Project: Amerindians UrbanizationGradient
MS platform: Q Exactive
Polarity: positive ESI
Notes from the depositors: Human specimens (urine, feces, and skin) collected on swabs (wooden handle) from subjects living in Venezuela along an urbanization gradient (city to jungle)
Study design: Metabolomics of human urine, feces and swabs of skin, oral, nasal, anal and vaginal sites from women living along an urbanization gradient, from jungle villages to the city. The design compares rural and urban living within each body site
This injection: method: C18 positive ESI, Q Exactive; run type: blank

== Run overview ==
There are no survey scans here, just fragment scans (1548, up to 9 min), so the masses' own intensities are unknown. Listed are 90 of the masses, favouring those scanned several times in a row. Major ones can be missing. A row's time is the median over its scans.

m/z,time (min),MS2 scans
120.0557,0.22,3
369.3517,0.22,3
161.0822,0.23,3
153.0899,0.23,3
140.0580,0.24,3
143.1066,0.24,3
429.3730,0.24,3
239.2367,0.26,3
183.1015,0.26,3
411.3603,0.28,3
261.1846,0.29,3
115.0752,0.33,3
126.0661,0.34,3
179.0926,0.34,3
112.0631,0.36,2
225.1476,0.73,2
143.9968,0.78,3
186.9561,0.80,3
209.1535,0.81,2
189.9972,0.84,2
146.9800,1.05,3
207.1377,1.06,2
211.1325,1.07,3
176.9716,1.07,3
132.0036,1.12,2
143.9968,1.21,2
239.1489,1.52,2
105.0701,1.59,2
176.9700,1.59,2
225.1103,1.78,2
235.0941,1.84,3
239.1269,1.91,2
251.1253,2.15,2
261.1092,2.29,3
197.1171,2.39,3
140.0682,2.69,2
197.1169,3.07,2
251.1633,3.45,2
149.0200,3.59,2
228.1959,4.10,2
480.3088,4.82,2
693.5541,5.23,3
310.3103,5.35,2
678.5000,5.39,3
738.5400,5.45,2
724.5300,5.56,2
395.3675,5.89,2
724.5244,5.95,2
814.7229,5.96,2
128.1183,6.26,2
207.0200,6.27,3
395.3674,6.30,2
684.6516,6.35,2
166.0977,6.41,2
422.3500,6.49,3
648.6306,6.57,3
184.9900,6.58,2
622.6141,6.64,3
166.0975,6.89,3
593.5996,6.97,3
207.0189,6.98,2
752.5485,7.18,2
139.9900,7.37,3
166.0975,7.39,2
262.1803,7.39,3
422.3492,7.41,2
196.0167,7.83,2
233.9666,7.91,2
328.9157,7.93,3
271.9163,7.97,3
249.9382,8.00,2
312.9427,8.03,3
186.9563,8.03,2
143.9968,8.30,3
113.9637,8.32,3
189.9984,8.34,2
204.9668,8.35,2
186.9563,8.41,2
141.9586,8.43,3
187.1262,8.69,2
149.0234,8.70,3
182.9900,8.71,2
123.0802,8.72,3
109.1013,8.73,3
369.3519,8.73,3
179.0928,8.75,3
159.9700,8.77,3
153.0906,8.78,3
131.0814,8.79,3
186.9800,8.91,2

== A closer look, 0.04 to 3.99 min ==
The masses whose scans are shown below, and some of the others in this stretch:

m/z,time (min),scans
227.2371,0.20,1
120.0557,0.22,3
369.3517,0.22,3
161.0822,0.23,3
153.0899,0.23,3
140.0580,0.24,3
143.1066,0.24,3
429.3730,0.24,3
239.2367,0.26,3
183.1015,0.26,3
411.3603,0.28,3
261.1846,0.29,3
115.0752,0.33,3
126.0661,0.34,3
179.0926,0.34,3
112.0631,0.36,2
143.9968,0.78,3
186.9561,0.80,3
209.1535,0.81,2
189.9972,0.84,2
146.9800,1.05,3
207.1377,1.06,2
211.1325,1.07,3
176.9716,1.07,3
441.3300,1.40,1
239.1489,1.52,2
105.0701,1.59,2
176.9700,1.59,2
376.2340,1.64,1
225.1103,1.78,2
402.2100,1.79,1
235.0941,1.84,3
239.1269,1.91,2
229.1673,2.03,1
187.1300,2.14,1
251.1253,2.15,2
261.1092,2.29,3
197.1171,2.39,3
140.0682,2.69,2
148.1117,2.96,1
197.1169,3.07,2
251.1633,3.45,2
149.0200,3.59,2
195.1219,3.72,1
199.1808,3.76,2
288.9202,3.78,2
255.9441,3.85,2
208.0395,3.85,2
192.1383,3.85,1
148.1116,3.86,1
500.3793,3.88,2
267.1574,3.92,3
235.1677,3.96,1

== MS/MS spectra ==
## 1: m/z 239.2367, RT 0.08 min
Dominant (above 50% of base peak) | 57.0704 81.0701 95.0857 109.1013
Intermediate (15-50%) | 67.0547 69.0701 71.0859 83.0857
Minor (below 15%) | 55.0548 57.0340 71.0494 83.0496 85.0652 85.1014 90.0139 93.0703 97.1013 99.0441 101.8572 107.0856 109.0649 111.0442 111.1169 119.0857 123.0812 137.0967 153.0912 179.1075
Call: Level 3: related to the [M+H-H2O]+ ion of stearic acid, CCCCCCCCCCCCCCCCCC(=O)O, with -C2H4 (-28.0313 Da). Ion formula C16H31O+. Treat the relationship as a lead only.
Peaks:
55.0548 C4H7+ (C12H24O lost)
57.0340 C3H5O+ (C13H26 lost)
57.0704 C4H9+ (C12H22O lost)
67.0547 C5H7+ (C11H24O lost)
69.0701 C5H9+ (C11H22O lost)
71.0494 C4H7O+ (C12H24 lost)
71.0859 C5H11+ (C11H20O lost)
81.0701 C6H9+ (C10H22O lost)
83.0857 C6H11+ (C10H20O lost)
85.0652 C5H9O+ (C11H22 lost)
85.1014 C6H13+ (C10H18O lost)
93.0703 C7H9+
95.0857 C7H11+ (C9H20O lost)
97.1013 C7H13+ (C9H18O lost)
109.1013 C8H13+ (C8H18O lost)
111.1169 C8H15+ (C8H16O lost)

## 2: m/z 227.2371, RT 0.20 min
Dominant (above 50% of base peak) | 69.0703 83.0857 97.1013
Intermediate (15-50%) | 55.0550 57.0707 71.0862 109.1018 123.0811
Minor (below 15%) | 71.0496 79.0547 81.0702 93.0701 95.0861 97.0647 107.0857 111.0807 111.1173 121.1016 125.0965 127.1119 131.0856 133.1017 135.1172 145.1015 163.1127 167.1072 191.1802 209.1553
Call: Ion C15H31O+, likely [M+H]+ of C15H30O; structure open.
Peaks:
55.0550 C4H7+ (C11H24O lost)
57.0707 C4H9+ (C11H22O lost)
69.0703 C5H9+ (C10H22O lost)
71.0496 C4H7O+ (C11H24 lost)
71.0862 C5H11+ (C10H20O lost)
81.0702 C6H9+
83.0857 C6H11+ (C9H20O lost)
95.0861 C7H11+
97.1013 C7H13+ (C8H18O lost)
109.1018 C8H13+
111.1173 C8H15+ (C7H16O lost)
127.1119 C8H15O+ (C7H16 lost)

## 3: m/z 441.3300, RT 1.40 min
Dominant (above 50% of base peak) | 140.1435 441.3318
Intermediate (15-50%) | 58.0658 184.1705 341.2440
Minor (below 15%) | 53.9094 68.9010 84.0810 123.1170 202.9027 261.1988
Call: Ion C24H45N2O5+, likely [M+H]+ of C24H44N2O5; structure open.
Peaks:
58.0658 C3H8N+
84.0810 C5H10N+
123.1170 C9H15+
140.1435 C9H18N+
184.1705 C11H22NO+
341.2440 C18H33N2O4+ (C6H12O lost)
441.3318 precursor

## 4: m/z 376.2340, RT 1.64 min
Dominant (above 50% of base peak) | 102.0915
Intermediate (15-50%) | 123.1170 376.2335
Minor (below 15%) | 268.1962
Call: Small ions: 123.1170 C9H15+, 102.0915 C5H12NO+. Candidate ion formulas, none certain: C18H34NO7+ 0.12.

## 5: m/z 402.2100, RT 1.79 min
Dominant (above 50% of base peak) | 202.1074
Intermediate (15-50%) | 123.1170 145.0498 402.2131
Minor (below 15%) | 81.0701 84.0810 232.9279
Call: Ion C19H32NO8+, likely [M+H]+ of C19H31NO8; structure open. Class: Carboxylic acids and derivatives.
Candidates for C19H31NO8 [M+H]+, with the chance of each:
CC1(C)CC(OC(=O)CCC(=O)O)CC(C)(C)N1CCOC(=O)CCC(=O)O (in silico), p=0.22
other, p=0.78
Peaks:
81.0701 C6H9+
84.0810 C5H10N+
123.1170 C9H15+
145.0498 C6H9O4+
202.1074 C9H16NO4+
402.2131 precursor

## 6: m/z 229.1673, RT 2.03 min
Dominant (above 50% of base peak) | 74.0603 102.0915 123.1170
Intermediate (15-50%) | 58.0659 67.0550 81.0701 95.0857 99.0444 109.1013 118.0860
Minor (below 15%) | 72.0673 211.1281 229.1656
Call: Small ions: 123.1170 C9H15+, 118.0860 C5H12NO2+, 109.1013 C8H13+, 102.0915 C5H12NO+, 95.0857 C7H11+, 81.0701 C6H9+, 74.0603 C3H8NO+, 67.0550 C5H7+, 58.0659 C3H8N+.

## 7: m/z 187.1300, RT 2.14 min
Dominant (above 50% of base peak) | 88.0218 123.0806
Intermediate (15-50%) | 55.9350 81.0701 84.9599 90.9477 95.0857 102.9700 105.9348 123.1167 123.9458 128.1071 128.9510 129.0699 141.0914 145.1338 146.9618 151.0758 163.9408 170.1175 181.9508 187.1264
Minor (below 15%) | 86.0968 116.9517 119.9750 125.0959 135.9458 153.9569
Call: Small ions: 145.1338 C7H17N2O+, 141.0914 C8H13O2+, 128.1071 C7H14NO+.

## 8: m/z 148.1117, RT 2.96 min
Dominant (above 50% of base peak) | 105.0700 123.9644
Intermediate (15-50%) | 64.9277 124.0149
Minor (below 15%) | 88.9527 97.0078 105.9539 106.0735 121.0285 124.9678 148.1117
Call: Best ion formula, uncertain: C10H14N+. This spectrum alone may not be enough to confirm it. Some main peaks are unassigned, so the spectrum may be mixed.

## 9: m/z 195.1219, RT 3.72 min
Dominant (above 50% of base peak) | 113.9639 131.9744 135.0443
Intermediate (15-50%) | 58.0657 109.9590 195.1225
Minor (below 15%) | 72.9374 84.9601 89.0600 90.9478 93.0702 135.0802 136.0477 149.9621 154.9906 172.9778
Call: Small ions: 93.0702 C7H9+, 89.0600 C4H9O2+, 58.0657 C3H8N+.

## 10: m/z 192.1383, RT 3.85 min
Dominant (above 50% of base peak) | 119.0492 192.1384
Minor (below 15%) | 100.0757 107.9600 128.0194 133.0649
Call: The ion is C12H18NO+. Class: Benzene and substituted derivatives.
Peaks:
100.0757 C5H10NO+ (C7H8 lost)
119.0492 C8H7O+ (C4H11N lost)
133.0649 C9H9O+ (C3H9N lost)
192.1384 precursor

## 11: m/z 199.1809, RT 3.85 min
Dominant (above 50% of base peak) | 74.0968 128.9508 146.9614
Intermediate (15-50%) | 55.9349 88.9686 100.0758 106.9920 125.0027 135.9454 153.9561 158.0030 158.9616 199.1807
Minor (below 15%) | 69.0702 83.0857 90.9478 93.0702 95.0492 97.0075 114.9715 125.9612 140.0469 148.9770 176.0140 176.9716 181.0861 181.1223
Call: Best ion formula, uncertain: C11H23N2O+. A better scan would help confirm this. Some main peaks are unassigned, so the spectrum may be mixed.

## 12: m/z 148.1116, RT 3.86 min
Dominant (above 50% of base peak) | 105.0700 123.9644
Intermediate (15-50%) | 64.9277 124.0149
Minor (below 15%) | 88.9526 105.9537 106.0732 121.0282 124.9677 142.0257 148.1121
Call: Best ion formula, uncertain: C10H14N+. This spectrum alone may not be enough to confirm it. Some main peaks are unassigned, so the spectrum may be mixed.

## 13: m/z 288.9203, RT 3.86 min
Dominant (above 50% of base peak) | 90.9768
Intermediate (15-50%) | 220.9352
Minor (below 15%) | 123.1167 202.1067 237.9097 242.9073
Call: Likely inorganic or metal-containing ion.

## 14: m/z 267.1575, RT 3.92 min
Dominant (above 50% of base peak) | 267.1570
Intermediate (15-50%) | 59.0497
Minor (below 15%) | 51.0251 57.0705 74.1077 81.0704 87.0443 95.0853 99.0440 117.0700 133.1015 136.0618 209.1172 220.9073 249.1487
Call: Best ion formula, uncertain: C13H24NaO4+. This spectrum alone may not be enough to confirm it.
Candidates for C13H24O4 [M+Na]+, with the chance of each:
Brassylic acid, O=C(O)CCCCCCCCCCCC(=O)O, p=0.10
other, p=0.90
Peaks:
57.0705 C4H9+
59.0497 C3H7O+
81.0704 C6H9+ (C7H15NaO4 lost)
87.0443 C4H7O2+ (C9H17NaO2 lost)
95.0853 C7H11+ (C6H13NaO4 lost)
99.0440 C5H7O2+ (C8H17NaO2 lost)
117.0700 C9H9+
133.1015 C10H13+
267.1570 precursor

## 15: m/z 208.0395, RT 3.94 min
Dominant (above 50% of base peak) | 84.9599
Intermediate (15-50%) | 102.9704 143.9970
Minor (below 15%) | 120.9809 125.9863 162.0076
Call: Reads as calcium adduct ion (CaC7H10N3O2+).

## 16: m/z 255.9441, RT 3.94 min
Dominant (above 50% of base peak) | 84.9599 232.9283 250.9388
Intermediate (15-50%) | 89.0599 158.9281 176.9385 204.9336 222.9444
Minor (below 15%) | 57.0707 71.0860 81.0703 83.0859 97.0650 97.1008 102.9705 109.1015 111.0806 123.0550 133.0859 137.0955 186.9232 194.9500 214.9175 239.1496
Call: Likely inorganic or metal-containing ion.

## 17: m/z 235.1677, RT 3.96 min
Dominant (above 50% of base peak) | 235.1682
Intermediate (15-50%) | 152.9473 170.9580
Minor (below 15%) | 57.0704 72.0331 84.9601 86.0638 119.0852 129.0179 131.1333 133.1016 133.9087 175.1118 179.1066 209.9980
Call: Small ions: 133.1016 C10H13+, 119.0852 C9H11+, 57.0704 C4H9+.

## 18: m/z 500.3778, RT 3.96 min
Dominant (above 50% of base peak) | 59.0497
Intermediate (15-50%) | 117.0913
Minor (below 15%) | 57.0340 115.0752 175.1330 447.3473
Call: [M+NH4]+ of C24H50O9, probably PPG (8), CC(O)COC(C)COC(C)COC(C)COC(C)COC(C)COC(C)COC(C)CO. Class: Organooxygen compounds.
Candidates for C24H50O9 [M+NH4]+, with the chance of each:
PPG (8), CC(O)COC(C)COC(C)COC(C)COC(C)COC(C)COC(C)COC(C)CO, p=0.72
CC(O)COC(C)COC(C)COC(C)COCC(C)OCC(C)OCC(C)OCC(C)O, p=0.06
other, p=0.22
Peaks:
57.0340 C3H5O+
59.0497 C3H7O+
115.0752 C6H11O2+
117.0913 C6H13O2+
175.1330 C9H19O3+

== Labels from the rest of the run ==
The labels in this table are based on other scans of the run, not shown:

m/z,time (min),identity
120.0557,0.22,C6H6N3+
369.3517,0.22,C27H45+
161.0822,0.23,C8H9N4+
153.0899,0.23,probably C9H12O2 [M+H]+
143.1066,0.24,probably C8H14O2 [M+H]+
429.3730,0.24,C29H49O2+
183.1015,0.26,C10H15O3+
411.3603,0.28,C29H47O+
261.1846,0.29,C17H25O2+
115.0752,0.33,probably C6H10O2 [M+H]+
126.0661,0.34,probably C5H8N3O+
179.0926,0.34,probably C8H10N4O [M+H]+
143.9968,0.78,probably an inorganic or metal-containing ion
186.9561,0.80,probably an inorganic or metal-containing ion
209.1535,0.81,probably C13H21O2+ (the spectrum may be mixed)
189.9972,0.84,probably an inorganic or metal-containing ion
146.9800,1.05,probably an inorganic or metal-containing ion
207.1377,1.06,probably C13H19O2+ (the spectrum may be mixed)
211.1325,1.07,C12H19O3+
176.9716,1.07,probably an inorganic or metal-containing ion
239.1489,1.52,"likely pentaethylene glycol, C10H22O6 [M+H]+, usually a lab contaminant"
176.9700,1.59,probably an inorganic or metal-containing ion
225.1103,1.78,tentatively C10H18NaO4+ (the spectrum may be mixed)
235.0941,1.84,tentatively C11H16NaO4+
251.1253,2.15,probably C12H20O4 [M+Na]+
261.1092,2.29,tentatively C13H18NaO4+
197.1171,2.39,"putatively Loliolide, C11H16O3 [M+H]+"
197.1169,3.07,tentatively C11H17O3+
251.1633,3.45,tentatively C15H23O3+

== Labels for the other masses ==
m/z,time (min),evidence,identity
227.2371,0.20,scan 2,probably C15H30O [M+H]+
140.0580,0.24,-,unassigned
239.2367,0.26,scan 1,C16H31O+
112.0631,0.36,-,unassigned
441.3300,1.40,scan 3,probably C24H44N2O5 [M+H]+
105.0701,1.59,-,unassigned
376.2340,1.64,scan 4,unassigned
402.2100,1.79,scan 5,probably C19H31NO8 [M+H]+
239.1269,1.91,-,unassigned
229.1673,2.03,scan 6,unassigned
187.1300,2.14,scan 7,unassigned
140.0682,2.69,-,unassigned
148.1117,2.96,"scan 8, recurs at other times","tentatively C10H14N+ (the spectrum may be mixed) (perhaps background, or a peak's tail)"
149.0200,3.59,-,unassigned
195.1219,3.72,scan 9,unassigned
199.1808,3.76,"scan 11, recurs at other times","tentatively C11H23N2O+ (the spectrum may be mixed) (perhaps background, or a peak's tail)"
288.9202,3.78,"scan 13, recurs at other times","probably an inorganic or metal-containing ion (perhaps background, or a peak's tail)"
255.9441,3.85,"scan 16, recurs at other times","probably an inorganic or metal-containing ion (perhaps background, or a peak's tail)"
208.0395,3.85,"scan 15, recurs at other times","probably a calcium adduct ion (perhaps background, or a peak's tail)"
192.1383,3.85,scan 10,C12H18NO+
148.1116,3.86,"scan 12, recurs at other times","tentatively C10H14N+ (the spectrum may be mixed) (perhaps background, or a peak's tail)"
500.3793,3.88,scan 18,"likely PPG (8), C24H50O9 [M+NH4]+, usually a lab contaminant"
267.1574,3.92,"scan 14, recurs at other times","tentatively C13H24NaO4+ (perhaps background, or a peak's tail)"
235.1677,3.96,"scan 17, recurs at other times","unassigned (perhaps background, or a peak's tail)"